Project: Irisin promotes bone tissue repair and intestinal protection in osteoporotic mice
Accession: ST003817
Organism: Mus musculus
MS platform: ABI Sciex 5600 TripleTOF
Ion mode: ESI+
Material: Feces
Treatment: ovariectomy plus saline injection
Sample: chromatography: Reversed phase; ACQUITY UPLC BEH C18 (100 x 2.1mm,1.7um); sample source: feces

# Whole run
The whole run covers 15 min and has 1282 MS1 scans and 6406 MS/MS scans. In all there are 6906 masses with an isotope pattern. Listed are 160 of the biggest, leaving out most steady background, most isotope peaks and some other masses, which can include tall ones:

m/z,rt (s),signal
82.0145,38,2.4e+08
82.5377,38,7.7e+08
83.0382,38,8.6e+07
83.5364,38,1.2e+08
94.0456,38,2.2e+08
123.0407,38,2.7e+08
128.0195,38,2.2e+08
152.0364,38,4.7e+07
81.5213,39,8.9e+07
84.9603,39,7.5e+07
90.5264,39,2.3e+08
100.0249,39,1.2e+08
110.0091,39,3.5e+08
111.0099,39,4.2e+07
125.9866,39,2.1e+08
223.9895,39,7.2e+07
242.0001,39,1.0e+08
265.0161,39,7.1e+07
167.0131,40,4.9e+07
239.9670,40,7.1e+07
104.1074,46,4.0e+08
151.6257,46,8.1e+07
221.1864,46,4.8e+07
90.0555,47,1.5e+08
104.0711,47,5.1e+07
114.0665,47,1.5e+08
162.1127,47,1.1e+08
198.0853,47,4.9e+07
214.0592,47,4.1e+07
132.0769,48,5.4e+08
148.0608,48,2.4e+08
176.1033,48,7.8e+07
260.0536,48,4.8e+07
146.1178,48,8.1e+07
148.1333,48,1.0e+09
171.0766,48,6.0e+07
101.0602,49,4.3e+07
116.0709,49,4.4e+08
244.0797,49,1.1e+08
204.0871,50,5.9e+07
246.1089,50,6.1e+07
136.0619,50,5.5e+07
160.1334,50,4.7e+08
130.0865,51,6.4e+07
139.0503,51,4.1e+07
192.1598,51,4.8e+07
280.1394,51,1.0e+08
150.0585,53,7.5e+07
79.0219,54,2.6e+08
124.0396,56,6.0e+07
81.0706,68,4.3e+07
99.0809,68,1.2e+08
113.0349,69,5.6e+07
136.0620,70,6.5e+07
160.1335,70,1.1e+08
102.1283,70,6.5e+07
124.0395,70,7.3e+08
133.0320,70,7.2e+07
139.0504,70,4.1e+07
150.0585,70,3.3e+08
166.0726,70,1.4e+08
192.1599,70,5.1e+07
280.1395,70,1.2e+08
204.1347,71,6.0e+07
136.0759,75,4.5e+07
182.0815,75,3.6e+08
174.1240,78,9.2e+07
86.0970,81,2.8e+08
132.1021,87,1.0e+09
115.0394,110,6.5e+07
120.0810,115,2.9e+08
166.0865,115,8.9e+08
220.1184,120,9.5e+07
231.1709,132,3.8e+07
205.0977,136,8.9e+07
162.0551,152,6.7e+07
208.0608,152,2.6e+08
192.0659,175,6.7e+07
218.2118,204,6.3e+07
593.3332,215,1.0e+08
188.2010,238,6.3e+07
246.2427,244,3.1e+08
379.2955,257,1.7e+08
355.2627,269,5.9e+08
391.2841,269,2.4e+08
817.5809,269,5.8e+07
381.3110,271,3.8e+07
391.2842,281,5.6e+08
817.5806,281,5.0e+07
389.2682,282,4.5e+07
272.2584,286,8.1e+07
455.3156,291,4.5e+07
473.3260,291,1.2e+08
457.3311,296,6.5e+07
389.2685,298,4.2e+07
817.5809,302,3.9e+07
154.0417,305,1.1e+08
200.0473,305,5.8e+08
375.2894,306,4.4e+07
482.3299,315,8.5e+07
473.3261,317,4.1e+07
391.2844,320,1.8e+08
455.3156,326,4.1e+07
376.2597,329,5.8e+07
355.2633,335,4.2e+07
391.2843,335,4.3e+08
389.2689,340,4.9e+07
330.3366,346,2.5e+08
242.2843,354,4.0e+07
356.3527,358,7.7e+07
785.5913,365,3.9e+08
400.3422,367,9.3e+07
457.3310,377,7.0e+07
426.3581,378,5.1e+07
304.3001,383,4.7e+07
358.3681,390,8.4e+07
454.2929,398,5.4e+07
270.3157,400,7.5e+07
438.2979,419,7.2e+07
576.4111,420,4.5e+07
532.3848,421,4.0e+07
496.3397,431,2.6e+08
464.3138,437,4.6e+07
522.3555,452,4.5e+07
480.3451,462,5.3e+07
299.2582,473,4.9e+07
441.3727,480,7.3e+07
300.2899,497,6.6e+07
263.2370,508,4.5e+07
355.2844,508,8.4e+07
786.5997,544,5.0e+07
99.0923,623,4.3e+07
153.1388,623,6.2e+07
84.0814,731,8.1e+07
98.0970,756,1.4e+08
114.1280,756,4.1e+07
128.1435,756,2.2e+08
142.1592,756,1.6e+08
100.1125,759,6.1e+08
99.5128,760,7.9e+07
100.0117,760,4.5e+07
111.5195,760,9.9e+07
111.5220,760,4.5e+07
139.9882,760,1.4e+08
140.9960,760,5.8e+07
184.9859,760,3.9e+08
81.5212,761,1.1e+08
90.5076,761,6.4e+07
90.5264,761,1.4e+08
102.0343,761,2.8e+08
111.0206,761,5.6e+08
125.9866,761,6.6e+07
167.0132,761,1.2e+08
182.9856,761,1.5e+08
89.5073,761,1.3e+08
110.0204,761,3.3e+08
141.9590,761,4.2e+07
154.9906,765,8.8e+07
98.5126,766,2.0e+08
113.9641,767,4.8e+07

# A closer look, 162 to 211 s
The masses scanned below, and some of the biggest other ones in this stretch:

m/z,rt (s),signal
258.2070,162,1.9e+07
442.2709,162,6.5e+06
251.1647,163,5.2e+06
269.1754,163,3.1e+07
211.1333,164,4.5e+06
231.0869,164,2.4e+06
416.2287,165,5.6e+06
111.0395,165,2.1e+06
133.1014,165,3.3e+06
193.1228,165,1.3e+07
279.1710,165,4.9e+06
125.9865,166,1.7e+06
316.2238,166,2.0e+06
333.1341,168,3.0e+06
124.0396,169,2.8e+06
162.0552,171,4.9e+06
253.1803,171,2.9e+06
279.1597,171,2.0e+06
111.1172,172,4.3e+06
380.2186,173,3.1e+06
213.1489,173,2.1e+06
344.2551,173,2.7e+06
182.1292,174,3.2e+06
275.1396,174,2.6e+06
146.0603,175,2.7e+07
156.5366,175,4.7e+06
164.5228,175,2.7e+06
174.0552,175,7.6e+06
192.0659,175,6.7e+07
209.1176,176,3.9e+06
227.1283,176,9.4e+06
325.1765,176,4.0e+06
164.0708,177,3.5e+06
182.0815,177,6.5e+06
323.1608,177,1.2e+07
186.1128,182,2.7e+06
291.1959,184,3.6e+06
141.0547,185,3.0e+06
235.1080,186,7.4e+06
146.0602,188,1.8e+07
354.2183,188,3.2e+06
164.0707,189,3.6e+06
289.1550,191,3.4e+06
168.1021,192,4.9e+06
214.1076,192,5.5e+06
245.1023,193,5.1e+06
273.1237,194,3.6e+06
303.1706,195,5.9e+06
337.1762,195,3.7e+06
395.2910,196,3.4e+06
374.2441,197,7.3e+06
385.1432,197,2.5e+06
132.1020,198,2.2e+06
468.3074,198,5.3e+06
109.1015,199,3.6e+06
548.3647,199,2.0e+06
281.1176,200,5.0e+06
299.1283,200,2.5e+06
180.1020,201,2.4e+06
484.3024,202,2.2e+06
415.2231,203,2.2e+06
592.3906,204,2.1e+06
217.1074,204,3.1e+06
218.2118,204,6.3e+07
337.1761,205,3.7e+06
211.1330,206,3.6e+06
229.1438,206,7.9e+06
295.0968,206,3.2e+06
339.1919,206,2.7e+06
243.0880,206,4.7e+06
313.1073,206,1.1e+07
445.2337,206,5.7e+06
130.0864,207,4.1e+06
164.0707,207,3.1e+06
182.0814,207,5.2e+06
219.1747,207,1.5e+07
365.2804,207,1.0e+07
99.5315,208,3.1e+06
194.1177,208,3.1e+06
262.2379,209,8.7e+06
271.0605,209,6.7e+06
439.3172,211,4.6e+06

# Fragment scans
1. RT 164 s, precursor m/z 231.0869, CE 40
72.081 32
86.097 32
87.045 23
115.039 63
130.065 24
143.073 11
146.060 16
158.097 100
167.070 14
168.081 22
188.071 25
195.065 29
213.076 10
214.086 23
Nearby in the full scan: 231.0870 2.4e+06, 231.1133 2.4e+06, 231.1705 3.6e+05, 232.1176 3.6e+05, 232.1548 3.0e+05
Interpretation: Fragments with one fitting formula: 130.065 C9H8N+, 115.039 C5H7O3+, 87.045 C4H7O2+, 72.081 C4H10N+. Commonly read as 130.065 (indole methylene), though other structures fit. Formula: undetermined. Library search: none. The spectrum may be mixed.

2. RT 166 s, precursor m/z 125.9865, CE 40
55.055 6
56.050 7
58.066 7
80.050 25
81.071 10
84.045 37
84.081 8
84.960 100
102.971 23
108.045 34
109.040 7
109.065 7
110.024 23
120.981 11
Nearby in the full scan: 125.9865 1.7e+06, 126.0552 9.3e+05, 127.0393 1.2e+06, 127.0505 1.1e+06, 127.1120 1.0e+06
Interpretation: Probably not a sample metabolite as such: calcium adduct ion, CaC3H4NO2+. Confidence 0.65.

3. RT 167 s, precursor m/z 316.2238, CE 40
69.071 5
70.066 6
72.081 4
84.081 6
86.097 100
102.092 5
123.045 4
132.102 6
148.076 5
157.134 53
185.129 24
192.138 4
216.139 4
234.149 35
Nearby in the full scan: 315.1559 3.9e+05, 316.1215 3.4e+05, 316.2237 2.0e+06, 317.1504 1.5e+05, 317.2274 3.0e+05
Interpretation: Tentatively Ala-Leu-Ile, CCC(C)C(NC(=O)C(CC(C)C)NC(=O)C(C)N)C(=O)O or a related isomer (C15H29N3O4, [M+H]+). Confidence 0.51.
Peak formulas, by exact mass:
69.071 = C5H9+
70.066 = C4H8N+
84.081 = C5H10N+
86.097 = C5H12N+
102.092 = C5H12NO+
123.045 = C7H7O2+
132.102 = C6H14NO2+
148.076 = C9H10NO+
157.134 = C8H17N2O+
185.129 = C9H17N2O2+
192.138 = C12H18NO+
216.139 = C14H18NO+
234.149 = C14H20NO2+

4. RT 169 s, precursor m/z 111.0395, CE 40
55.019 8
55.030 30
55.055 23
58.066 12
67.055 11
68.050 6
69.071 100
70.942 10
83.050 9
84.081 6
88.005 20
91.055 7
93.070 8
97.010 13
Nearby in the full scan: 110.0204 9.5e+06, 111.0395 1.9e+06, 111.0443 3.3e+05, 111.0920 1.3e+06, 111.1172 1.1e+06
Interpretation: Formula: undetermined. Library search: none. The spectrum may be mixed.

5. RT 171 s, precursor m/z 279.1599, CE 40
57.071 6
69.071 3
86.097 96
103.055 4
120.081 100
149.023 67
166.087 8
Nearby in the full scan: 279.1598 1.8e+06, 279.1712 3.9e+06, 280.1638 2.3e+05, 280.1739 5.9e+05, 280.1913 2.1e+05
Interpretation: Fragments with one fitting formula: 120.081 C8H10N+, 86.097 C5H12N+, 57.071 C4H9+. Commonly read as 120.081 (phenylalanine immonium), 86.097 (leucine or isoleucine immonium), though other structures fit. Formula: undetermined. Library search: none. The spectrum may be mixed.

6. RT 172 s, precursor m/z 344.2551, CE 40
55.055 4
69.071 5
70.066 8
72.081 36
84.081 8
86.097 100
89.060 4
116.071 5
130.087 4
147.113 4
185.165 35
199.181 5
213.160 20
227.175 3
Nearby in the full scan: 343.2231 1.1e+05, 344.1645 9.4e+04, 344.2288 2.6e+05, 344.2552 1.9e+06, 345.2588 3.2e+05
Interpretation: Likely formula C17H33N3O4 ([M+H]+, ion C17H34N3O4+). Confidence 0.97. Likely class: Polypeptides.
Ranked candidates for C17H33N3O4 [M+H]+:
Val-Ile-Ile, CCC(C)C(NC(=O)C(NC(=O)C(N)C(C)C)C(C)CC)C(=O)O 0.06
Val-Ile-Leu, CCC(C)C(NC(=O)C(N)C(C)C)C(=O)NC(CC(C)C)C(=O)O 0.04
Val-Leu-Ile, CCC(C)C(NC(=O)C(CC(C)C)NC(=O)C(N)C(C)C)C(=O)O 0.03
something else 0.87
Peak formulas, by exact mass:
69.071 = C5H9+
70.066 = C4H8N+
72.081 = C4H10N+
84.081 = C5H10N+
86.097 = C5H12N+
116.071 = C5H10NO2+
147.113 = C6H15N2O2+
185.165 = C10H21N2O+
199.181 = C11H23N2O+
213.160 = C11H21N2O2+

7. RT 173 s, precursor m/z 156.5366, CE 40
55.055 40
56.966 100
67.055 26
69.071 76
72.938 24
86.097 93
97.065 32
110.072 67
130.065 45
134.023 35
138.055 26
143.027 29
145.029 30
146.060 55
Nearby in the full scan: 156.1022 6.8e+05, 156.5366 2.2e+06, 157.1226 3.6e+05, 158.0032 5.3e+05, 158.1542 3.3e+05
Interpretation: Formula: undetermined. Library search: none. The spectrum may be mixed.

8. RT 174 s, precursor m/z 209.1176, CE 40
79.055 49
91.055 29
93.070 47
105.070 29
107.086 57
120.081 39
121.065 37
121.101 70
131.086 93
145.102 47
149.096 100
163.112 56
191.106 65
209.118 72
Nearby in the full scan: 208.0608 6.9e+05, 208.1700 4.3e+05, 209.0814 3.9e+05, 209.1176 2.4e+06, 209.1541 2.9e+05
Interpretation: Precursor ion composition C12H17O3+; no structure assigned.
Peak formulas, by exact mass:
79.055 = C6H7+
91.055 = C7H7+
93.070 = C7H9+
105.070 = C8H9+
107.086 = C8H11+
121.065 = C8H9O+ loss of C4H8O2
121.101 = C9H13+ loss of C3H4O3
131.086 = C10H11+ loss of C2H6O3
145.102 = C11H13+ loss of CH2O2 + H2O
149.096 = C10H13O+ loss of C2H4O2
163.112 = C11H15O+ loss of CH2O2
209.118 = C12H17O3+ precursor

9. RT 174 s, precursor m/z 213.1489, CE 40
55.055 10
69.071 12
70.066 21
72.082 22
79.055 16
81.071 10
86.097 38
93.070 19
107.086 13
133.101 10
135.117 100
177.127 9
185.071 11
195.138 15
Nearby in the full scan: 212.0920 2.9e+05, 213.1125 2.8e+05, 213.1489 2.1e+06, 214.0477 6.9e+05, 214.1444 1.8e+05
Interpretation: Neutral losses: H2O to 195.138. Fragments with one fitting formula: 135.117 C10H15+, 107.086 C8H11+, 93.070 C7H9+, 81.071 C6H9+, 79.055 C6H7+, 69.071 C5H9+, 55.055 C4H7+. Formula: undetermined. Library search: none.

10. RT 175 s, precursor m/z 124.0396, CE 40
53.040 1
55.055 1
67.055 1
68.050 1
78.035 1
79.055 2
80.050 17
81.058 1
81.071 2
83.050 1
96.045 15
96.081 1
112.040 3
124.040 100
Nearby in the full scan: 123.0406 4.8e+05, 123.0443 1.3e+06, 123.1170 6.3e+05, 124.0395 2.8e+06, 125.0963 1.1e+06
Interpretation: Tentatively nicotinic acid, O=C(O)c1cccnc1 (C6H5NO2, [M+H]+). Confidence 0.58. Likely class: Pyridines and derivatives.
Ranked candidates for C6H5NO2 [M+H]+:
nicotinic acid, O=C(O)c1cccnc1 0.58
Isonicotinic acid, O=C(O)c1ccncc1 0.07
1,4-dihydrofuro[3,4-b]pyrrol-6-one, O=C1OCc2cc[nH]c21 0.03
something else 0.32
Peak formulas, by exact mass:
53.040 = C4H5+ loss of C2HNO2
68.050 = C4H6N+ loss of C2O2
78.035 = C5H4N+ loss of CH2O2
80.050 = C5H6N+ loss of CO2
96.045 = C5H6NO+ loss of CO
124.040 = C6H6NO2+ precursor

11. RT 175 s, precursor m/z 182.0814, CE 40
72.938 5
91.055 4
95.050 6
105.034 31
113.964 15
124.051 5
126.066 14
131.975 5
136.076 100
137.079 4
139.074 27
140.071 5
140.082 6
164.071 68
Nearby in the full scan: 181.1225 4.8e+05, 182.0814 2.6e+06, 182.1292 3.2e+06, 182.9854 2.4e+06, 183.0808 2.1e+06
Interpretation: Likely formula C9H11NO3 ([M+H]+, ion C9H12NO3+). Confidence 0.86. The spectrum may be mixed.
Peak formulas, by exact mass:
95.050 = C6H7O+ loss of C3H5NO2
105.034 = C7H5O+ loss of C2H7NO2
136.076 = C8H10NO+ loss of CH2O2
140.071 = C7H10NO2+ loss of C2H2O
164.071 = C9H10NO2+ loss of H2O

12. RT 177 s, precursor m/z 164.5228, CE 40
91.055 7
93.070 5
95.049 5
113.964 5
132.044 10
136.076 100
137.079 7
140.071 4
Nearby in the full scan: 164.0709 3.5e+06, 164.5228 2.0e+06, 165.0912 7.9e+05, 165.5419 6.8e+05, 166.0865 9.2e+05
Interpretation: Formula: undetermined. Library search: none. The spectrum may be mixed.

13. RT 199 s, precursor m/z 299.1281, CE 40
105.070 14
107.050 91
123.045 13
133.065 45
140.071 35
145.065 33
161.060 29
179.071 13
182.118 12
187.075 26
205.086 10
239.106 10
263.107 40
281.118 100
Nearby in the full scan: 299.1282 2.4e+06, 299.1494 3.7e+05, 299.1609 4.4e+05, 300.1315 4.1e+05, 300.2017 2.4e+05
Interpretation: Tentative: Enterolactone (C18H18O4, [M+H]+), c1(O)cccc(CC2COC(=O)C2Cc2cccc(O)c2)c1, or a close isomer. (Furanoid lignans).
Peak formulas, by exact mass:
107.050 = C7H7O+
133.065 = C9H9O+
145.065 = C10H9O+
161.060 = C10H9O2+
179.071 = C10H11O3+
205.086 = C12H13O3+ loss of C6H6O
263.107 = C18H15O2+ loss of 2 H2O
281.118 = C18H17O3+ loss of H2O

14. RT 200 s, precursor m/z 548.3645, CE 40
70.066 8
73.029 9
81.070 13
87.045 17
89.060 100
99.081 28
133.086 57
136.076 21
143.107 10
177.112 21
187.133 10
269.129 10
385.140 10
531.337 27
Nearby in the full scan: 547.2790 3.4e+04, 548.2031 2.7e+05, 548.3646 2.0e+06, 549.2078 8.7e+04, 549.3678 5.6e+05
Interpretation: Composition C24H54NO12+; not identified further. Confidence 1.00. Likely class: Organooxygen compounds.
Peak formulas, by exact mass:
73.029 = C3H5O2+
81.070 = C6H9+
87.045 = C4H7O2+
89.060 = C4H9O2+
99.081 = C6H11O+
133.086 = C6H13O3+
143.107 = C8H15O2+
177.112 = C8H17O4+
187.133 = C10H19O3+

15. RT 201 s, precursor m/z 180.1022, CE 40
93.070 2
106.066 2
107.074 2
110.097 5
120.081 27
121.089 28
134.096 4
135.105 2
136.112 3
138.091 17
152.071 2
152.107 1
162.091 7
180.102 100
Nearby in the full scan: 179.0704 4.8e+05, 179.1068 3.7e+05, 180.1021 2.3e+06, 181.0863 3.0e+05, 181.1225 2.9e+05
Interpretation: Composition C10H14NO2+; not identified further. Confidence 1.00. Likely class: Pyridines and derivatives.
Peak formulas, by exact mass:
93.070 = C7H9+ loss of C3H5NO2
106.066 = C7H8N+ loss of C3H6O2
110.097 = C7H12N+ loss of C3H2O2
120.081 = C8H10N+ loss of C2H4O2
121.089 = C8H11N+•
134.096 = C9H12N+ loss of CH2O2
136.112 = C9H14N+ loss of CO2
138.091 = C8H12NO+ loss of C2H2O
152.071 = C8H10NO2+ loss of C2H4
152.107 = C9H14NO+ loss of CO
162.091 = C10H12NO+ loss of H2O
180.102 = C10H14NO2+ precursor

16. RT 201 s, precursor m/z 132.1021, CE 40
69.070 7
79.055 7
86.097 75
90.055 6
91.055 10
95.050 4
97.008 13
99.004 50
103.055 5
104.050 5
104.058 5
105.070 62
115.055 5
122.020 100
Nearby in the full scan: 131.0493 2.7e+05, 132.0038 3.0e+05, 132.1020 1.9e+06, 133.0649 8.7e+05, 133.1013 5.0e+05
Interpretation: Likely formula C6H13NO2 ([M+H]+, ion C6H14NO2+). Some main peaks are unassigned, so the spectrum may be mixed.

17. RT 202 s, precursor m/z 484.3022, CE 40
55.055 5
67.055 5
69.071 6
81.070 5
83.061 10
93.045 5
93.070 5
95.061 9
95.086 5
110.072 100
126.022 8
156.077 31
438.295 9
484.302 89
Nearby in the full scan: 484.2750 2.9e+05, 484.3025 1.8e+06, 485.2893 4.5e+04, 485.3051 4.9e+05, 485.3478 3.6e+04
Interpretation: Ion formula probably C24H42N3O7+. This spectrum alone may not be enough to confirm it. Confidence 0.61.
Peak formulas, by exact mass:
55.055 = C4H7+
67.055 = C5H7+
69.071 = C5H9+
81.070 = C6H9+
83.061 = C4H7N2+
93.045 = C5H5N2+
93.070 = C7H9+
95.061 = C5H7N2+
95.086 = C7H11+
110.072 = C5H8N3+
156.077 = C6H10N3O2+
484.302 = C24H42N3O7+ precursor

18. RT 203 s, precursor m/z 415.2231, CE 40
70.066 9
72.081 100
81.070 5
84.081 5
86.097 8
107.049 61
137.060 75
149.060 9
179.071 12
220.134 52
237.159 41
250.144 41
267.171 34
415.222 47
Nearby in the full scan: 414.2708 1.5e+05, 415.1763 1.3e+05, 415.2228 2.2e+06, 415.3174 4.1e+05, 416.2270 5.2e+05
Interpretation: Likely formula C23H30N2O5 ([M+H]+, ion C23H31N2O5+). Confidence 0.98. Likely class: Phenols.
Ranked candidates for C23H30N2O5 [M+H]+:
COc1cc(CCC(=O)NCCCCNC(=O)CCc2ccc(O)cc2)ccc1O (in silico) 0.21
something else 0.79
Peak formulas, by exact mass:
70.066 = C4H8N+
72.081 = C4H10N+
81.070 = C6H9+
84.081 = C5H10N+
86.097 = C5H12N+
107.049 = C7H7O+
137.060 = C8H9O2+
149.060 = C9H9O2+
179.071 = C10H11O3+
220.134 = C13H18NO2+
250.144 = C14H20NO3+
267.171 = C14H23N2O3+
415.222 = C23H31N2O5+ precursor

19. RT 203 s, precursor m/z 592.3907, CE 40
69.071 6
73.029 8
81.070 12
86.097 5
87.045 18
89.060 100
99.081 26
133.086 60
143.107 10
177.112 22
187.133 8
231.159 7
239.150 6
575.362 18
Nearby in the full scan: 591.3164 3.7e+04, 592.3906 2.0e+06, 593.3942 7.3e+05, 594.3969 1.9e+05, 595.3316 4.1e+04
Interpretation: Likely formula C26H54O13 ([M+NH4]+, ion C26H58NO13+). Confidence 0.97. Likely class: Organooxygen compounds.
Peak formulas, by exact mass:
69.071 = C5H9+
73.029 = C3H5O2+
81.070 = C6H9+
87.045 = C4H7O2+
89.060 = C4H9O2+
99.081 = C6H11O+
133.086 = C6H13O3+
143.107 = C8H15O2+
177.112 = C8H17O4+
187.133 = C10H19O3+
231.159 = C12H23O4+
239.150 = C10H23O6+

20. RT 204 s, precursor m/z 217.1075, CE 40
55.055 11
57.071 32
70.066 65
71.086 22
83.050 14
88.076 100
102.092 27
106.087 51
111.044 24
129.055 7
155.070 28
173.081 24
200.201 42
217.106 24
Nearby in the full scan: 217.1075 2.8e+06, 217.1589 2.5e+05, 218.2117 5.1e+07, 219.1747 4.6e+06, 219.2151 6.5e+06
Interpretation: Neutral losses: C6H10O5 to 55.055. Fragments with one fitting formula: 129.055 C6H9O3+, 106.087 C4H12NO2+, 88.076 C4H10NO+, 83.050 C5H7O+, 71.086 C5H11+, 70.066 C4H8N+, 57.071 C4H9+, 55.055 C4H7+. Commonly read as 70.066 (proline immonium), though other structures fit. Formula: undetermined. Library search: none.

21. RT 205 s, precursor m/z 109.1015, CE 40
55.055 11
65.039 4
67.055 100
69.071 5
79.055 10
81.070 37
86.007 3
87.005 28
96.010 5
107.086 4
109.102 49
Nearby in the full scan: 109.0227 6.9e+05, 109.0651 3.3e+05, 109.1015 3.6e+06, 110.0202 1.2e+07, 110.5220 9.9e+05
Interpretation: Composition C8H13+; not identified further. May be an in-source fragment. Confidence 1.00.
Peak formulas, by exact mass:
55.055 = C4H7+ loss of C4H6
67.055 = C5H7+ loss of C3H6
69.071 = C5H9+ loss of C3H4
79.055 = C6H7+ loss of C2H6
81.070 = C6H9+ loss of C2H4
109.102 = C8H13+ precursor

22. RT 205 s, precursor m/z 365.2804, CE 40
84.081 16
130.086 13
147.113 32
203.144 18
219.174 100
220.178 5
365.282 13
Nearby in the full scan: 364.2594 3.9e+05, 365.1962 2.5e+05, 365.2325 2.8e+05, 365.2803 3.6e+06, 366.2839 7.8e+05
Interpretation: Likely formula C21H36N2O3 ([M+H]+, ion C21H37N2O3+). Confidence 0.98. Likely class: Carboxylic acids and derivatives.
Ranked candidates for C21H36N2O3 [M+H]+:
CC(C)(C)c1cc(CNCCCCC(N)C(=O)O)cc(C(C)(C)C)c1O (in silico) 0.20
something else 0.80
Peak formulas, by exact mass:
84.081 = C5H10N+
130.086 = C6H12NO2+
147.113 = C6H15N2O2+
203.144 = C14H19O+
219.174 = C15H23O+
365.282 = C21H37N2O3+ precursor

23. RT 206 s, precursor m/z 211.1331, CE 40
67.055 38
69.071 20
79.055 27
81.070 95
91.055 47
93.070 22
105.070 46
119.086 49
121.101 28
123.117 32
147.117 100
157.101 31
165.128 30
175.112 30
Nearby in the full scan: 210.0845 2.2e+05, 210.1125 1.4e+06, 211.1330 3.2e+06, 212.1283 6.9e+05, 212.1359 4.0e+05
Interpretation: A weak lead: FA 12:2;O2, C12H20O4, [M+H-H2O]+. Confidence 0.50.
Peak formulas, by exact mass:
67.055 = C5H7+
69.071 = C5H9+
79.055 = C6H7+
81.070 = C6H9+
91.055 = C7H7+
93.070 = C7H9+
105.070 = C8H9+
119.086 = C9H11+ loss of C3H8O3
121.101 = C9H13+ loss of C3H6O3
123.117 = C9H15+ loss of C3H4O3
147.117 = C11H15+ loss of CH2O2 + H2O
157.101 = C12H13+ loss of 3 H2O
165.128 = C11H17O+ loss of CH2O2
175.112 = C12H15O+ loss of 2 H2O

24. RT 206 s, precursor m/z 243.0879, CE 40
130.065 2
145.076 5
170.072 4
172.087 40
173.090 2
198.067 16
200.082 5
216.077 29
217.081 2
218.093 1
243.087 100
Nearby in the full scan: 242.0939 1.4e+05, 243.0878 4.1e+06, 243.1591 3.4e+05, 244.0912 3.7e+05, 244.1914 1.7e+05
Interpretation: Level 2: lumichrome | C12H10N4O2 | [M+H]+ | Cc1cc2nc3nc(O)nc(O)c3nc2cc1C. Belongs to Pteridines and derivatives.
Peak formulas, by exact mass:
130.065 = C9H8N+
145.076 = C9H9N2+ loss of C3H2N2O2
170.072 = C10H8N3+ loss of C2H3NO2
172.087 = C10H10N3+ loss of C2HNO2
198.067 = C11H8N3O+ loss of CH3NO
200.082 = C11H10N3O+ loss of HNCO
216.077 = C11H10N3O2+ loss of HCN
243.087 = C12H11N4O2+ precursor

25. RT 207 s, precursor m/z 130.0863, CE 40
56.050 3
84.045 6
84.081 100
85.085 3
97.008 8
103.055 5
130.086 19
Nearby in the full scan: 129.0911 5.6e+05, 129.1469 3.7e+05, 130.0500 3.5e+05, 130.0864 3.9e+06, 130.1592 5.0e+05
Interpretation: Appears at about the same time as scan 22, whose fragments include this mass, so it may be a piece formed before the scan. From this scan alone: Composition C6H12NO2+; not identified further. Confidence 1.00. Likely class: Carboxylic acids and derivatives. May be an in-source fragment.
Peak formulas, by exact mass:
84.045 = C4H6NO+ loss of C2H6O
84.081 = C5H10N+ loss of CH2O2
130.086 = C6H12NO2+ precursor

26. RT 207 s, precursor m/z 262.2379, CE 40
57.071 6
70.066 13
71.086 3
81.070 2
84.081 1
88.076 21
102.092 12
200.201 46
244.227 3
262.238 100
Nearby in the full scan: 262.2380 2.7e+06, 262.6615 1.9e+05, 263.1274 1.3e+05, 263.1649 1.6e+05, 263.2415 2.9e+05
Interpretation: Composition C14H32NO3+; not identified further. Confidence 1.00. Likely class: Organonitrogen compounds.
Peak formulas, by exact mass:
57.071 = C4H9+
70.066 = C4H8N+
71.086 = C5H11+
88.076 = C4H10NO+
102.092 = C5H12NO+
200.201 = C12H26NO+ loss of C2H6O2
244.227 = C14H30NO2+ loss of H2O
262.238 = C14H32NO3+ precursor

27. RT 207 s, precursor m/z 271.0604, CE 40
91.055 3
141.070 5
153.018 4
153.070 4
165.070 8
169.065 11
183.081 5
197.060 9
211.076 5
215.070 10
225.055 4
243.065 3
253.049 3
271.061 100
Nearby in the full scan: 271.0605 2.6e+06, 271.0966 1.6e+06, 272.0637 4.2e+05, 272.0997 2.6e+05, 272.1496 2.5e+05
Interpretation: Composition C15H11O5+; not identified further. Confidence 1.00.
Peak formulas, by exact mass:
91.055 = C7H7+
141.070 = C11H9+
153.018 = C7H5O4+
153.070 = C12H9+
165.070 = C13H9+
169.065 = C12H9O+
183.081 = C13H11O+ loss of C2O4
197.060 = C13H9O2+ loss of C2H2O3
225.055 = C14H9O3+ loss of CH2O2
271.061 = C15H11O5+ precursor

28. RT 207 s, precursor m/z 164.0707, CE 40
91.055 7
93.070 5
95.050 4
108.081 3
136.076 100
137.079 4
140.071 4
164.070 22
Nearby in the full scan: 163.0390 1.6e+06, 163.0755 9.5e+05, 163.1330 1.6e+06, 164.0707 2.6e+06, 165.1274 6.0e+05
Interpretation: Composition C9H10NO2+; not identified further. Confidence 0.99.
Peak formulas, by exact mass:
91.055 = C7H7+ loss of C2H3NO2
93.070 = C7H9+ loss of C2HNO2
136.076 = C8H10NO+ loss of CO
164.070 = C9H10NO2+ precursor

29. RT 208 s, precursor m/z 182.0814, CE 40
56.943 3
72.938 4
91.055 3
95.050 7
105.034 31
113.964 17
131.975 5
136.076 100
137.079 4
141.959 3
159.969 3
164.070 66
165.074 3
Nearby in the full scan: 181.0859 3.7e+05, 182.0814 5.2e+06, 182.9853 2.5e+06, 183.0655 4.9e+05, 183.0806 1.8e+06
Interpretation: Composition C9H12NO3+; not identified further. Confidence 0.99.
Peak formulas, by exact mass:
95.050 = C6H7O+ loss of C3H5NO2
105.034 = C7H5O+ loss of C2H7NO2
136.076 = C8H10NO+ loss of CH2O2
164.070 = C9H10NO2+ loss of H2O

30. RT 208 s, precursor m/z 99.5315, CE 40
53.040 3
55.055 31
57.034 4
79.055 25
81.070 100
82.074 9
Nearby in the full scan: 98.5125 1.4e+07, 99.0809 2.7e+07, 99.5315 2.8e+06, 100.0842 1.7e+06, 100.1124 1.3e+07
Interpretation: Formula: undetermined. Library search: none. The spectrum may be mixed.

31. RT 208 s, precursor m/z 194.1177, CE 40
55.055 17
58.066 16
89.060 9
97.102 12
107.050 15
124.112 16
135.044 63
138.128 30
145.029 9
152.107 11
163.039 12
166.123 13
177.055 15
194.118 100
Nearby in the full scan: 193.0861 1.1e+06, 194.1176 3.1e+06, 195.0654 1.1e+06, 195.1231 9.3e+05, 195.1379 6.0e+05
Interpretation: Neutral losses: CO to 166.123, C2H2O to 152.107, C3H9N to 135.044. Fragments with one fitting formula: 138.128 C9H16N+, 124.112 C8H14N+, 107.050 C7H7O+, 97.102 C7H13+, 89.060 C4H9O2+, 58.066 C3H8N+, 55.055 C4H7+. Formula: undetermined. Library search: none.

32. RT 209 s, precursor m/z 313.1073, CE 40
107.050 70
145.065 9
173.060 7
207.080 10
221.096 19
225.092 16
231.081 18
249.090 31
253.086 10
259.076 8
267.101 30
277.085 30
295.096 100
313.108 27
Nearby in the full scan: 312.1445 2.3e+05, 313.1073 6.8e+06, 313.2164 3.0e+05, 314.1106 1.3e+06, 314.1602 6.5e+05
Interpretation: Likely formula C18H16O5 ([M+H]+, ion C18H17O5+). Confidence 0.84.
Peak formulas, by exact mass:
107.050 = C7H7O+
145.065 = C10H9O+
173.060 = C11H9O2+
221.096 = C16H13O+ loss of C2H4O4
225.092 = C15H13O2+ loss of C3H4O3
231.081 = C17H11O+
253.086 = C16H13O3+ loss of C2H4O2
259.076 = C18H11O2+ loss of 3 H2O
267.101 = C17H15O3+ loss of CH2O2
295.096 = C18H15O4+ loss of H2O
313.108 = C18H17O5+ precursor

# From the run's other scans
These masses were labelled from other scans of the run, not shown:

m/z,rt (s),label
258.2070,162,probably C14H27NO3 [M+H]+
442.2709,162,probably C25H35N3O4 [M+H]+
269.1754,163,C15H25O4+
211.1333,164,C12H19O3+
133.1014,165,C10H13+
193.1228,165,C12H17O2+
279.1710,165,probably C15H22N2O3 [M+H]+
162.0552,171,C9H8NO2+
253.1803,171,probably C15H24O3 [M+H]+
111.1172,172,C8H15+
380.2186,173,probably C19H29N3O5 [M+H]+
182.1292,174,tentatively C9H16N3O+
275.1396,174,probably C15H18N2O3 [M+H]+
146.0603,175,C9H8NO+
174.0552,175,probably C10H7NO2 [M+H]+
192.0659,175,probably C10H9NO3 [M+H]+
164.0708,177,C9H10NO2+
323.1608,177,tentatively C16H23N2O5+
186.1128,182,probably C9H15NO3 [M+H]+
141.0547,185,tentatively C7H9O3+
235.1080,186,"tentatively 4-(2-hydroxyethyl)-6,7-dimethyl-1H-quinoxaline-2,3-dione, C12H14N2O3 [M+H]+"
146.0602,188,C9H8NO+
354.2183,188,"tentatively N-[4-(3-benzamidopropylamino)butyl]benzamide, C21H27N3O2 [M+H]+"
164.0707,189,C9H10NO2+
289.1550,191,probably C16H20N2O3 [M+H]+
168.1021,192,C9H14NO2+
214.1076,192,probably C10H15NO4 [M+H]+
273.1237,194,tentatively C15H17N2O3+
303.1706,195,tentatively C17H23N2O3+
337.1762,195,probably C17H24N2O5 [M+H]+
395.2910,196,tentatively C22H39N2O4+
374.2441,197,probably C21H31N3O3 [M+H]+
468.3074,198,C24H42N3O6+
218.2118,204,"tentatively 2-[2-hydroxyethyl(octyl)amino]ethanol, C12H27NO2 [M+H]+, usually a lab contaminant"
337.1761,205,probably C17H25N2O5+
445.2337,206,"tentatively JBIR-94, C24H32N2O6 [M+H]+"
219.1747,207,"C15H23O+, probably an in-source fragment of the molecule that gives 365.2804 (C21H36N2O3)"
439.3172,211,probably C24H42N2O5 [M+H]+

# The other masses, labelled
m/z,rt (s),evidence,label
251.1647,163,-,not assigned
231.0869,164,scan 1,not assigned
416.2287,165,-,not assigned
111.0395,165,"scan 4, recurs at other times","not assigned (perhaps background, or a peak's tail)"
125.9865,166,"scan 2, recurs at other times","probably a calcium adduct ion (perhaps background, or a peak's tail)"
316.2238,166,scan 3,"tentatively Ala-Leu-Ile or an isomer, C15H29N3O4 [M+H]+"
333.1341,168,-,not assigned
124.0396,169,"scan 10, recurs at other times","tentatively nicotinic acid, C6H5NO2 [M+H]+ (perhaps background, or a peak's tail)"
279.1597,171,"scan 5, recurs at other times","not assigned (perhaps background, or a peak's tail)"
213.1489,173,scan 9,not assigned
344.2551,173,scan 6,probably C17H33N3O4 [M+H]+
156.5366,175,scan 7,not assigned
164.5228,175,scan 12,not assigned
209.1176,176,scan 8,C12H17O3+
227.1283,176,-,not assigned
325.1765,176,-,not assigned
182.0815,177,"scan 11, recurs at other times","probably C9H11NO3 [M+H]+ (the spectrum may be mixed) (perhaps background, or a peak's tail)"
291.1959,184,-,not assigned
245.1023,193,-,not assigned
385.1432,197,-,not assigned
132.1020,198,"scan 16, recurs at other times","probably C6H13NO2 [M+H]+ (the spectrum may be mixed) (perhaps background, or a peak's tail)"
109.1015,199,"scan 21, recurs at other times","C8H13+ (perhaps background, or a peak's tail)"
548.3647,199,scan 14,C24H54NO12+
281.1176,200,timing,probably [M+H-H2O]+ of the molecule that gives 299.1283 (tentatively Enterolactone or an isomer)
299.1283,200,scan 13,"tentatively Enterolactone or an isomer, C18H18O4 [M+H]+"
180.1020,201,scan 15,C10H14NO2+
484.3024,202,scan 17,tentatively C24H42N3O7+
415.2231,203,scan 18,probably C23H30N2O5 [M+H]+
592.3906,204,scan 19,probably C26H54O13 [M+NH4]+
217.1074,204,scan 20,not assigned
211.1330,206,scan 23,"tentatively FA 12:2;O2, C12H20O4 [M+H-H2O]+"
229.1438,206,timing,probably [M+H]+ of the molecule that gives 211.1330 (tentatively FA 12:2;O2)
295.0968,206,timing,probably [M+H-H2O]+ of the molecule that gives 313.1073 (C18H16O5)
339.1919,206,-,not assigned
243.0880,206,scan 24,"putatively lumichrome, C12H10N4O2 [M+H]+"
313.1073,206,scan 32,probably C18H16O5 [M+H]+
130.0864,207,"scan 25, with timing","C6H12NO2+, probably an in-source fragment of the molecule that gives 365.2804 (C21H36N2O3)"
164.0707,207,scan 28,C9H10NO2+
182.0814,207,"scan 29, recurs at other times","C9H12NO3+ (perhaps background, or a peak's tail)"
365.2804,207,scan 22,probably C21H36N2O3 [M+H]+
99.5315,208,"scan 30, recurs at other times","not assigned (perhaps background, or a peak's tail)"
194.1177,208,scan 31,not assigned
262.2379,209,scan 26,C14H32NO3+
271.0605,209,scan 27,C15H11O5+

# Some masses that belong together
- At 200 s, 2 masses probably come from one molecule, tentatively Enterolactone or an isomer (C18H18O4): 299.1283 [M+H]+ and 281.1176 [M+H-H2O]+.
- At 206 s, 2 masses probably come from one molecule, tentatively FA 12:2;O2 (C12H20O4): 211.1330 [M+H-H2O]+ and 229.1438 [M+H]+.
- At 206 s, 2 masses probably come from one molecule, C18H16O5: 313.1073 [M+H]+ and 295.0968 [M+H-H2O]+.
- At 207 s, 3 masses probably come from one molecule, C21H36N2O3: 365.2804 [M+H]+, 130.0864 fragment and 219.1747 fragment.